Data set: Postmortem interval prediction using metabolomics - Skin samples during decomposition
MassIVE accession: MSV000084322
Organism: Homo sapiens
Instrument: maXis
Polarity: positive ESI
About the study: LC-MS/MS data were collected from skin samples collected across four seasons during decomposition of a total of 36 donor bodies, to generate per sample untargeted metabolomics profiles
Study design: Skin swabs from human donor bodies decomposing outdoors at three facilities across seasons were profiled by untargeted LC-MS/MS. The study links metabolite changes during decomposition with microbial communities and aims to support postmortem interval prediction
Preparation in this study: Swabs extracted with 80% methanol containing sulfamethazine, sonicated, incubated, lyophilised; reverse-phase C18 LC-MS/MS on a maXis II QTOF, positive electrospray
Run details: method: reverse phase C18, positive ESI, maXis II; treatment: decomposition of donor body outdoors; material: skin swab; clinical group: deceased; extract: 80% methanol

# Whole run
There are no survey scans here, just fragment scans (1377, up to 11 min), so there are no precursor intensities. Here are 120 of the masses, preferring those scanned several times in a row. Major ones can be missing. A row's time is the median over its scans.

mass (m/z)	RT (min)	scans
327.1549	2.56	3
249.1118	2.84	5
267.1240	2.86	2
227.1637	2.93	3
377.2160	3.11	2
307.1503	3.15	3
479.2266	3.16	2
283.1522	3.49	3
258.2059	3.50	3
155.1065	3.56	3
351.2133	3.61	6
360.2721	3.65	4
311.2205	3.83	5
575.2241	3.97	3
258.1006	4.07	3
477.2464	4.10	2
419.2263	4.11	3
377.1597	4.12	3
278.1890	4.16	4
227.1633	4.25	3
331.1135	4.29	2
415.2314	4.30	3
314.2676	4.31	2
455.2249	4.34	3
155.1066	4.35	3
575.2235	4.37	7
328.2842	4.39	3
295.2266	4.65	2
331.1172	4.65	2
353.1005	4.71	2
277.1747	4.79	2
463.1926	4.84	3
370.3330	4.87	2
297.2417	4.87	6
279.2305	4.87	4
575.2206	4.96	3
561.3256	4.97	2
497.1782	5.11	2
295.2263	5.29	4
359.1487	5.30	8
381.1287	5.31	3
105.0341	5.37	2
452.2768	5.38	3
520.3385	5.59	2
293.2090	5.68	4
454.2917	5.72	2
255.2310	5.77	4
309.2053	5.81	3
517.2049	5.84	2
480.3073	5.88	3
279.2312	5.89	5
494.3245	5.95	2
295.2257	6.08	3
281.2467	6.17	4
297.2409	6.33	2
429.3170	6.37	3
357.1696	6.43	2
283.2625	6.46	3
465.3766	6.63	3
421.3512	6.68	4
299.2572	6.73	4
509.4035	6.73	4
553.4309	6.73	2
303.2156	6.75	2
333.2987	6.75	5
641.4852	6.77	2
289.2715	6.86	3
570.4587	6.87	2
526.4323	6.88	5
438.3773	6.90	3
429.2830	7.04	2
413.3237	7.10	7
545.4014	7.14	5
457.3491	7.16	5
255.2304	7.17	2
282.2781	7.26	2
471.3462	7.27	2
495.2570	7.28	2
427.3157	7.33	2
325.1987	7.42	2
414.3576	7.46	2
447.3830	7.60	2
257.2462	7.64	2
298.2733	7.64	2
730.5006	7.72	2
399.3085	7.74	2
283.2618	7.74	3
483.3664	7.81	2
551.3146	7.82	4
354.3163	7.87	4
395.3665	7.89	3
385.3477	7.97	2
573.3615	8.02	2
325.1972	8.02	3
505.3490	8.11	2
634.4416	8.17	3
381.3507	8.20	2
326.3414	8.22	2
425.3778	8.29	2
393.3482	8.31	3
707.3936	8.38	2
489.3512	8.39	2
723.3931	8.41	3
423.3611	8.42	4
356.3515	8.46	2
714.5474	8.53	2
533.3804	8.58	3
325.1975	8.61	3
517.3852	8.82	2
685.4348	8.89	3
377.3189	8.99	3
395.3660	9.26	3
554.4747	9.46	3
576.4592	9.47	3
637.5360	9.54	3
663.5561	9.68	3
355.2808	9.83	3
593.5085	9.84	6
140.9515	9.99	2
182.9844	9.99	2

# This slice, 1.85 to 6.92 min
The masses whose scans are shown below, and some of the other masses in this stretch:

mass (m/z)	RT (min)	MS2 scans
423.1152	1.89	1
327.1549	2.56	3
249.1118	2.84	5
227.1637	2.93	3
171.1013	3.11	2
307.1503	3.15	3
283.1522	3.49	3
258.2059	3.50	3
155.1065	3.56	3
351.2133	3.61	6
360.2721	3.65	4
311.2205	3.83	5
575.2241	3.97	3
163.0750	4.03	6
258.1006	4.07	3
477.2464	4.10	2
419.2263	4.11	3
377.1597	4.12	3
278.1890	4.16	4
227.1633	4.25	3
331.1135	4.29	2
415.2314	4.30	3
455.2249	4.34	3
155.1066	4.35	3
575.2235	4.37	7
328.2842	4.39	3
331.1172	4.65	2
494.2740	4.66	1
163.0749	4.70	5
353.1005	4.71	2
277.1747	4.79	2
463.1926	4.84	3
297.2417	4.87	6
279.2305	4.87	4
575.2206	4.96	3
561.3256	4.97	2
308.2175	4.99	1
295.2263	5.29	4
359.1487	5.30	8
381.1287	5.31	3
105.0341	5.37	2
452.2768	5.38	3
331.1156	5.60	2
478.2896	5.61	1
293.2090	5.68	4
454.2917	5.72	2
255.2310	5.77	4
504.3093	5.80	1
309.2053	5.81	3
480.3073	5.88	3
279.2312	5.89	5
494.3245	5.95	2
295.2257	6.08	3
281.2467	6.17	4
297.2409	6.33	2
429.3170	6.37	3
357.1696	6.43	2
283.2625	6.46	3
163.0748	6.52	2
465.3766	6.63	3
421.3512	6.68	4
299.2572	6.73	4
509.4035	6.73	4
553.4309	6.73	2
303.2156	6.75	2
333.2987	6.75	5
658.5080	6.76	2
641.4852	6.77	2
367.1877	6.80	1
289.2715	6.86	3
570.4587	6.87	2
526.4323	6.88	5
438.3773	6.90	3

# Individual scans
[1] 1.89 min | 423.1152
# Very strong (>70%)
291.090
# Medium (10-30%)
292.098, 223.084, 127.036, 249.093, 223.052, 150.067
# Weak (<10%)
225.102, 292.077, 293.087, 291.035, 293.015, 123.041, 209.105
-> Candidate ion formulas, none certain: C17H19N4O9+ 0.10.

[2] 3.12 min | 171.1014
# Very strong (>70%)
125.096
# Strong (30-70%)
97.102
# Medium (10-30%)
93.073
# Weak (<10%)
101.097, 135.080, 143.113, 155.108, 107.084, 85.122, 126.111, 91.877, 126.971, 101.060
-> Composition C9H15O3+; not identified further. Confidence 0.98.
Annotated peaks:
  m/z 97.102 C7H13+ (C2H2O3 lost)
  m/z 101.097 C6H13O+ (C3H2O2 lost)
  m/z 107.084 C8H11+ (CH2O2 + H2O lost)
  m/z 125.096 C8H13O+ (CH2O2 lost)
  m/z 135.080 C9H11O+ (2 H2O lost)

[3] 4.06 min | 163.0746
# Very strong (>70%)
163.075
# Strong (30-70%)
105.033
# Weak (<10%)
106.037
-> Composition C10H11O2+; not identified further. Confidence 1.00.
Annotated peaks:
  m/z 105.033 C7H5O+ (C3H6O lost)
  m/z 163.075 C10H11O2+ precursor
Chance of each structure:
  Allyl benzoate, C=CCOC(=O)c1ccccc1 as [M+H]+: 0.38
  Benzoylacetone, CC(=O)CC(=O)c1ccccc1 as [M+H]+: 0.11
  3-hydroxypropyl benzoate, O=C(OCCCO)c1ccccc1 as [M+H-H2O]+: 0.06
  something else: 0.45

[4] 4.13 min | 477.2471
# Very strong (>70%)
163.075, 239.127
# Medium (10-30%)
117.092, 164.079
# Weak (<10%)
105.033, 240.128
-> Composition C26H37O8+; not identified further. Confidence 0.99.
Annotated peaks:
  m/z 105.033 C7H5O+
  m/z 117.092 C6H13O2+
  m/z 163.075 C10H11O2+
  m/z 239.127 C13H19O4+

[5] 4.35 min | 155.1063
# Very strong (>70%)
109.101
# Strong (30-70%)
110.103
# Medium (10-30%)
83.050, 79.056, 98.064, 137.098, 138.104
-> Ion C9H15O2+, likely [M+H]+ of C9H14O2; structure open. Confidence 0.95.
Annotated peaks:
  m/z 83.050 C5H7O+ (C4H8O lost)
  m/z 109.101 C8H13+ (CH2O2 lost)
Chance of each structure for C9H14O2 [M+H]+:
  CC1=C(O)C(=O)CC(C)(C)C1: 0.32
  3,5-dimethylhepta-2,6-dienoic acid, C=CC(C)CC(C)=CC(=O)O: 0.04
  something else: 0.64

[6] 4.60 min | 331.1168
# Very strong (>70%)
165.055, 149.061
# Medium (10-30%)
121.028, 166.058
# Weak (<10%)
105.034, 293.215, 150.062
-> Ion C18H19O6+, likely [M+H]+ of C18H18O6; structure open. Confidence 0.94.
Annotated peaks:
  m/z 105.034 C7H5O+
  m/z 121.028 C7H5O2+
  m/z 149.061 C9H9O2+
  m/z 165.055 C9H9O3+
Chance of each structure for C18H18O6 [M+H]+:
  O=C(OCCOCCOC(=O)c1ccc(O)cc1)c1ccccc1 (in silico): 0.15
  O=C(OCCOCCOC(=O)c1ccccc1O)c1ccccc1 (in silico): 0.03
  something else: 0.82

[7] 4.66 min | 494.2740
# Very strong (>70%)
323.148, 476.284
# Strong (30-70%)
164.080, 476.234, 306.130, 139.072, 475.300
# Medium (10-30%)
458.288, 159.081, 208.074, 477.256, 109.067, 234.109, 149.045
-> Ion formula probably C26H40NO8+. Another ion of the same compound would help confirm this.

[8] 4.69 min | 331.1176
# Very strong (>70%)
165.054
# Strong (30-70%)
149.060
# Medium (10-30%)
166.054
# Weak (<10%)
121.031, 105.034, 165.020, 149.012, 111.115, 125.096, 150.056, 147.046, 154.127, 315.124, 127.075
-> Ion C18H19O6+, likely [M+H]+ of C18H18O6; structure open. Confidence 0.94. Class: Benzene and substituted derivatives.
Annotated peaks:
  m/z 105.034 C7H5O+
  m/z 149.060 C9H9O2+
  m/z 165.020 C8H5O4+
  m/z 165.054 C9H9O3+
Chance of each structure for C18H18O6 [M+H]+:
  O=C(OCCOCCOC(=O)c1ccc(O)cc1)c1ccccc1 (in silico): 0.09
  O=C(OCCOCCOC(=O)c1ccccc1O)c1ccccc1 (in silico): 0.05
  something else: 0.86

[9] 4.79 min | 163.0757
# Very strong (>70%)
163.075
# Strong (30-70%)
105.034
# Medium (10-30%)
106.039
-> Composition C10H11O2+; not identified further. Possibly formed in the source. Confidence 1.00.
Annotated peaks:
  m/z 105.034 C7H5O+ (C3H6O lost)
  m/z 163.075 C10H11O2+ precursor

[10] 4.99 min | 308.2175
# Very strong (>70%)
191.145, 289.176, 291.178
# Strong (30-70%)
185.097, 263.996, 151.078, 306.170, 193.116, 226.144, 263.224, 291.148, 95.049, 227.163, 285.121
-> No annotation.

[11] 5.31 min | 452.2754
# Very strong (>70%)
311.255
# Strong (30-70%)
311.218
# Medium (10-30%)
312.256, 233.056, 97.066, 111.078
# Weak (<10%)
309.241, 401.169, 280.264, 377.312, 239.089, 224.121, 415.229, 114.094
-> lysophosphatidylethanolamine; LPE 16:1; C21H42NO7P; [M+H]+. Double-bond position and branching are not determined.
Annotated peaks:
  m/z 97.066 C6H9O+
  m/z 233.056 C9H14O5P+
  m/z 280.264 C18H34NO+
  m/z 309.241 C19H33O3+
  m/z 311.255 C19H35O3+

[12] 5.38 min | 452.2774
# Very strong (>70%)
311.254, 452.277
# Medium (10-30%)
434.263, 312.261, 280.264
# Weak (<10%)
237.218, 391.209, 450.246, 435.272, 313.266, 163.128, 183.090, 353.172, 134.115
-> Fragments are those of a lysophosphatidylethanolamine. Mass fits LPE 16:1, C21H42NO7P, as [M+H]+.
Annotated peaks:
  m/z 280.264 C18H34NO+
  m/z 434.263 C21H41NO6P+ (H2O lost)
  m/z 452.277 C21H43NO7P+ precursor

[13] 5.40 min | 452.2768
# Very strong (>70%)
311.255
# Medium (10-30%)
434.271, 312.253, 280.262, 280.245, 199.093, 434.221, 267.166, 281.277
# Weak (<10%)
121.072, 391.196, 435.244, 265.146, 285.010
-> Lipid: LPE 16:1 (C21H42NO7P, [M+H]+).
Annotated peaks:
  m/z 280.262 C18H34NO+
  m/z 311.255 C19H35O3+
  m/z 312.253 C18H34NO3+
  m/z 434.271 C21H41NO6P+ (H2O lost)

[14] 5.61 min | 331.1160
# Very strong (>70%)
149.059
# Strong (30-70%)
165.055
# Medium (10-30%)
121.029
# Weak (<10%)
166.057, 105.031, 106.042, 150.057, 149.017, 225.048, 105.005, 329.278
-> Ion C18H19O6+, likely [M+H]+ of C18H18O6; structure open. Confidence 0.98. Class: Benzene and substituted derivatives.
Annotated peaks:
  m/z 121.029 C7H5O2+
  m/z 149.059 C9H9O2+
  m/z 165.055 C9H9O3+
Chance of each structure for C18H18O6 [M+H]+:
  O=C(OCCOCCOC(=O)c1ccc(O)cc1)c1ccccc1 (in silico): 0.17
  O=C(OCCOCCOC(=O)c1ccccc1O)c1ccccc1 (in silico): 0.06
  something else: 0.77

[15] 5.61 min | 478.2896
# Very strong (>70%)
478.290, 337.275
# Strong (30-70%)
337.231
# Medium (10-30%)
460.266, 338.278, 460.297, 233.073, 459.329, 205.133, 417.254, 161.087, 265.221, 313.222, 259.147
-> Level 3: LPE 18:2 | C23H44NO7P | [M+H]+.
Annotated peaks:
  m/z 337.275 C21H37O3+
  m/z 478.290 C23H45NO7P+ precursor

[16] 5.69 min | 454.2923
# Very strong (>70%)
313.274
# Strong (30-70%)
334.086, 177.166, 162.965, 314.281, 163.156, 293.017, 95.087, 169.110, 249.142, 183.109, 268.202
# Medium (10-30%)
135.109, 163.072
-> Lipid: LPE 16:0 (C21H44NO7P, [M+H]+). Branching and the place of the chain on the backbone are not determined.
Annotated peaks:
  m/z 95.087 C7H11+
  m/z 268.202 C12H31NO3P+
  m/z 313.274 C19H37O3+

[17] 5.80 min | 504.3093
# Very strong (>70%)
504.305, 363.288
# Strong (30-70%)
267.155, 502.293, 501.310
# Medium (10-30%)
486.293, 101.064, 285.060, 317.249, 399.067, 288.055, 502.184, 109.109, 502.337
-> Ion formula probably C23H48NNaO7P+. This spectrum alone may not be enough to confirm it. Confidence 0.57.
Annotated peaks:
  m/z 267.155 C13H24NaO4+
  m/z 363.288 C21H40NaO3+
  m/z 486.293 C23H46NNaO6P+ (H2O lost)
  m/z 504.305 C23H48NNaO7P+ precursor

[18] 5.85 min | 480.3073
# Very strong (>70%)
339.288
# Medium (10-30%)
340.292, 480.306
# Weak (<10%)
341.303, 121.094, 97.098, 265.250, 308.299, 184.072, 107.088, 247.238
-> Level 3: LPE 18:1 | C23H46NO7P | [M+H]+. Double-bond position and branching are not determined.
Annotated peaks:
  m/z 339.288 C21H39O3+
  m/z 480.306 C23H47NO7P+ precursor

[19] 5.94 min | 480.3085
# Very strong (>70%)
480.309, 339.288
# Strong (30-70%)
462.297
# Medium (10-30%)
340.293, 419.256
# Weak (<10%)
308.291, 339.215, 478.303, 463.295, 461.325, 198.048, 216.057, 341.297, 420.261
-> [M+H]+ of LPE 18:1, C23H46NO7P (rule-based lipid annotation). Double-bond position and branching are not determined.
Annotated peaks:
  m/z 339.288 C21H39O3+
  m/z 419.256 C21H40O6P+ (C2H7NO lost)
  m/z 462.297 C23H45NO6P+ (H2O lost)
  m/z 480.309 C23H47NO7P+ precursor

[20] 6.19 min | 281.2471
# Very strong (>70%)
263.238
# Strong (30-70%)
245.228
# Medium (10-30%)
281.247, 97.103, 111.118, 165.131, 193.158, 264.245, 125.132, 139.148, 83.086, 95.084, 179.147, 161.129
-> Composition C18H33O2+; not identified further. Confidence 1.00.
Annotated peaks:
  m/z 83.086 C6H11+
  m/z 97.103 C7H13+
  m/z 111.118 C8H15+
  m/z 125.132 C9H17+
  m/z 139.148 C10H19+
  m/z 193.158 C13H21O+ (C5H12O lost)
  m/z 245.228 C18H29+ (2 H2O lost)
  m/z 263.238 C18H31O+ (H2O lost)
  m/z 281.247 C18H33O2+ precursor

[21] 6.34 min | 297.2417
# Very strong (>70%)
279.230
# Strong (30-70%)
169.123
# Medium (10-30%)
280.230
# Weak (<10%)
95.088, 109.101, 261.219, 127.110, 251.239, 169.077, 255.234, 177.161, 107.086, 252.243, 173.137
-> Composition C18H33O3+; not identified further. Confidence 1.00.
Annotated peaks:
  m/z 109.101 C8H13+
  m/z 127.110 C8H15O+
  m/z 169.123 C10H17O2+
  m/z 251.239 C17H31O+ (CH2O2 lost)
  m/z 261.219 C18H29O+ (2 H2O lost)
  m/z 279.230 C18H31O2+ (H2O lost)

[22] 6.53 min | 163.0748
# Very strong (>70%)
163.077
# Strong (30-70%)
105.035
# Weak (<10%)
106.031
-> Composition C10H11O2+; not identified further. Confidence 1.00.
Annotated peaks:
  m/z 105.035 C7H5O+ (C3H6O lost)
  m/z 163.077 C10H11O2+ precursor
Chance of each structure:
  Allyl benzoate, C=CCOC(=O)c1ccccc1 as [M+H]+: 0.38
  Benzoylacetone, CC(=O)CC(=O)c1ccccc1 as [M+H]+: 0.11
  3-hydroxypropyl benzoate, O=C(OCCCO)c1ccccc1 as [M+H-H2O]+: 0.06
  something else: 0.45

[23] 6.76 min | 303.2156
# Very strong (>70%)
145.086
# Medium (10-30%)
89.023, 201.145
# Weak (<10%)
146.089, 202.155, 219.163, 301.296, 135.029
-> [M+H]+ of C16H30O5, probably dibutyl 2-butoxybutanedioate, CCCCOC(=O)CC(OCCCC)C(=O)OCCCC. Confidence 0.71.
Annotated peaks:
  m/z 89.023 C3H5O3+
  m/z 145.086 C7H13O3+
Chance of each structure for C16H30O5 [M+H]+:
  dibutyl 2-butoxybutanedioate, CCCCOC(=O)CC(OCCCC)C(=O)OCCCC: 0.71
  bis(2-methylpropyl) 2-(2-methylpropoxy)butanedioate, CC(C)COC(=O)CC(OCC(C)C)C(=O)OCC(C)C: 0.03
  something else: 0.26

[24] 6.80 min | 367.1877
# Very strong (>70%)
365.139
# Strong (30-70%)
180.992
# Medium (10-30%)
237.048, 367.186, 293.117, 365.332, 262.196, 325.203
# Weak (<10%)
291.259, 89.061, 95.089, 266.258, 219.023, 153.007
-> By mass alone: 89.061 C4H9O2+.

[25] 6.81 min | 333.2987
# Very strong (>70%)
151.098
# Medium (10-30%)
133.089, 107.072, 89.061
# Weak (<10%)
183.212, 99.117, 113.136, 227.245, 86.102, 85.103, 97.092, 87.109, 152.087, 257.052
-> [M+H]+ of C19H40O4; a weak lead is 2-[2-(2-tridecoxyethoxy)ethoxy]ethanol, CCCCCCCCCCCCCOCCOCCOCCO or something close to it. Confidence 0.54. Class: Organooxygen compounds.
Annotated peaks:
  m/z 99.117 C7H15+
  m/z 107.072 C4H11O3+
  m/z 151.098 C6H15O4+
  m/z 183.212 C13H27+

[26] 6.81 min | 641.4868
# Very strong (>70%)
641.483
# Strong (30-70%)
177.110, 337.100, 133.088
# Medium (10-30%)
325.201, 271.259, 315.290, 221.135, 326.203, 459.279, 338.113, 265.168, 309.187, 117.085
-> Ion formula probably C33H69O11+. This scan alone may not settle the call.

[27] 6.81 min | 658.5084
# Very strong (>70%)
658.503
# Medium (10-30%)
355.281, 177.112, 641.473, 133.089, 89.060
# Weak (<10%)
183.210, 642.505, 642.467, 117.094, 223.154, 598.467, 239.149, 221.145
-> Ion formula probably C33H72NO11+. Confidence 0.58.
Annotated peaks:
  m/z 89.060 C4H9O2+
  m/z 177.112 C8H17O4+
  m/z 183.210 C13H27+
  m/z 223.154 C10H23O5+
  m/z 239.149 C10H23O6+
  m/z 355.281 C21H39O4+
  m/z 658.503 C33H72NO11+ precursor

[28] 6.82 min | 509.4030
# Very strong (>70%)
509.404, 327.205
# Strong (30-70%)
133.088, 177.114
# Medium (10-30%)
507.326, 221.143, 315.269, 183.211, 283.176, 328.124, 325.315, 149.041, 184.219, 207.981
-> Ion formula probably C27H57O8+. This scan alone may not settle the call.

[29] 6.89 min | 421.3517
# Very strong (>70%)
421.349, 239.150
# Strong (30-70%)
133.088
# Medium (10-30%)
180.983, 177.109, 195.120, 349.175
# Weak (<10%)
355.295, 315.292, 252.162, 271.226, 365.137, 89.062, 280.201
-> Ion formula probably C23H49O6+. Confidence 0.60.
Annotated peaks:
  m/z 239.150 C10H23O6+
  m/z 315.292 C19H39O3+
  m/z 421.349 C23H49O6+ precursor

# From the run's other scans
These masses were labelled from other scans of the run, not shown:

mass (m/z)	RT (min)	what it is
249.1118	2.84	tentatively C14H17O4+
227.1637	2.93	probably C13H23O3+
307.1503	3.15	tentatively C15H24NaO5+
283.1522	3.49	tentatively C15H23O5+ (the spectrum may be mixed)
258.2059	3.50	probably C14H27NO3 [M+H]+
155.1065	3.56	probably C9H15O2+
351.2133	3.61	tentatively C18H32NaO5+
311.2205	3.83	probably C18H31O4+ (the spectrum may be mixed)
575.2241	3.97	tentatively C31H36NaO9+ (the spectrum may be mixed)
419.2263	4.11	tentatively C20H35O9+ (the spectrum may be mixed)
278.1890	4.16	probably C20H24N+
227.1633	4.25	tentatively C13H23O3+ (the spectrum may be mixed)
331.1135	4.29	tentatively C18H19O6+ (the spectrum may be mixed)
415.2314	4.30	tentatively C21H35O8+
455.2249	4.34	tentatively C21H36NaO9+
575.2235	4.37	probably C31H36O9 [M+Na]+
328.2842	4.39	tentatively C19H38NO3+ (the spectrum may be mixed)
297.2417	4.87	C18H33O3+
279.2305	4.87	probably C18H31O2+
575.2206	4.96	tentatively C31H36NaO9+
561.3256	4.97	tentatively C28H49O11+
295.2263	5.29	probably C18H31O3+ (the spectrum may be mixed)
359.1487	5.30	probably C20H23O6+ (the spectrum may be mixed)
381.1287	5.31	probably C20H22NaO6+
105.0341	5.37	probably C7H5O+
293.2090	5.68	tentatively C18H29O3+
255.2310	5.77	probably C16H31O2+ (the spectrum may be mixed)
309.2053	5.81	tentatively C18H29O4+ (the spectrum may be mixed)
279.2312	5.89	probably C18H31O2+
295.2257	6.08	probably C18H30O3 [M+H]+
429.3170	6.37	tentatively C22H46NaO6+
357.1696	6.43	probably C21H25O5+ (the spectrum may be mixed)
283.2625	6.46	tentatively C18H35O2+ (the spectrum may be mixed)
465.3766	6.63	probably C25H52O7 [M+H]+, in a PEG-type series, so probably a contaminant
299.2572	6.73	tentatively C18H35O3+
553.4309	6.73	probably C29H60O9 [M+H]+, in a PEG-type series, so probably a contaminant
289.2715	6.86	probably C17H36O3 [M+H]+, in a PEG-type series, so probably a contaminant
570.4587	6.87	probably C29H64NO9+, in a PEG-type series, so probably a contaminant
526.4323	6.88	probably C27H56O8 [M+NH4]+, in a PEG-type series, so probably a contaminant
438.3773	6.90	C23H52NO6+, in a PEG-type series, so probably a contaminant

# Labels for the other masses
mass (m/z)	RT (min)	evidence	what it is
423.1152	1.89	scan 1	unlabelled
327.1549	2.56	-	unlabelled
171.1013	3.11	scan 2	C9H15O3+
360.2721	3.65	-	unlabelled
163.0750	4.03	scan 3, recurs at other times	C10H11O2+ (perhaps background, or a peak's tail)
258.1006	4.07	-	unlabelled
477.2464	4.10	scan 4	C26H37O8+
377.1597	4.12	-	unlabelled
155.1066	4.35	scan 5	probably C9H14O2 [M+H]+
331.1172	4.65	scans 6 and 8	probably C18H18O6 [M+H]+
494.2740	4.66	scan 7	tentatively C26H40NO8+
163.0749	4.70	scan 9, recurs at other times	C10H11O2+ (perhaps background, or a peak's tail)
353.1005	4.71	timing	probably [M+Na]+ of the molecule that gives 331.1172 (C18H18O6)
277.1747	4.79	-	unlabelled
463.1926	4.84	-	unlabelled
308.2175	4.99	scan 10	unlabelled
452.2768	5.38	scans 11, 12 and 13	LPE 16:1, C21H42NO7P [M+H]+
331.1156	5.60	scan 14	probably C18H18O6 [M+H]+
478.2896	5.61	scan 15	LPE 18:2, C23H44NO7P [M+H]+
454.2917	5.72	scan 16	LPE 16:0, C21H44NO7P [M+H]+
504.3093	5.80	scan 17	tentatively C23H48NNaO7P+
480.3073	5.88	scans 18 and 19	LPE 18:1, C23H46NO7P [M+H]+
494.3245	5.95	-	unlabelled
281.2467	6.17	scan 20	C18H33O2+
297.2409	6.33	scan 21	C18H33O3+
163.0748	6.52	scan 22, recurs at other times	C10H11O2+ (perhaps background, or a peak's tail)
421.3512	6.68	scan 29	tentatively C23H49O6+, in a PEG-type series, so probably a contaminant
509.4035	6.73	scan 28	tentatively C27H57O8+, in a PEG-type series, so probably a contaminant
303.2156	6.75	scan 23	likely dibutyl 2-butoxybutanedioate, C16H30O5 [M+H]+, usually a lab contaminant
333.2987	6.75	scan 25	tentatively 2-[2-(2-tridecoxyethoxy)ethoxy]ethanol or an isomer, C19H40O4 [M+H]+, usually a lab contaminant
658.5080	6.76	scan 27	tentatively C33H72NO11+, in a PEG-type series, so probably a contaminant
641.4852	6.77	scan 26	tentatively C33H69O11+, in a PEG-type series, so probably a contaminant
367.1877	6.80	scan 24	unlabelled

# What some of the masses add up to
- At 4.65 min, 2 masses probably come from one molecule, C18H18O6: 331.1172 [M+H]+ and 353.1005 [M+Na]+.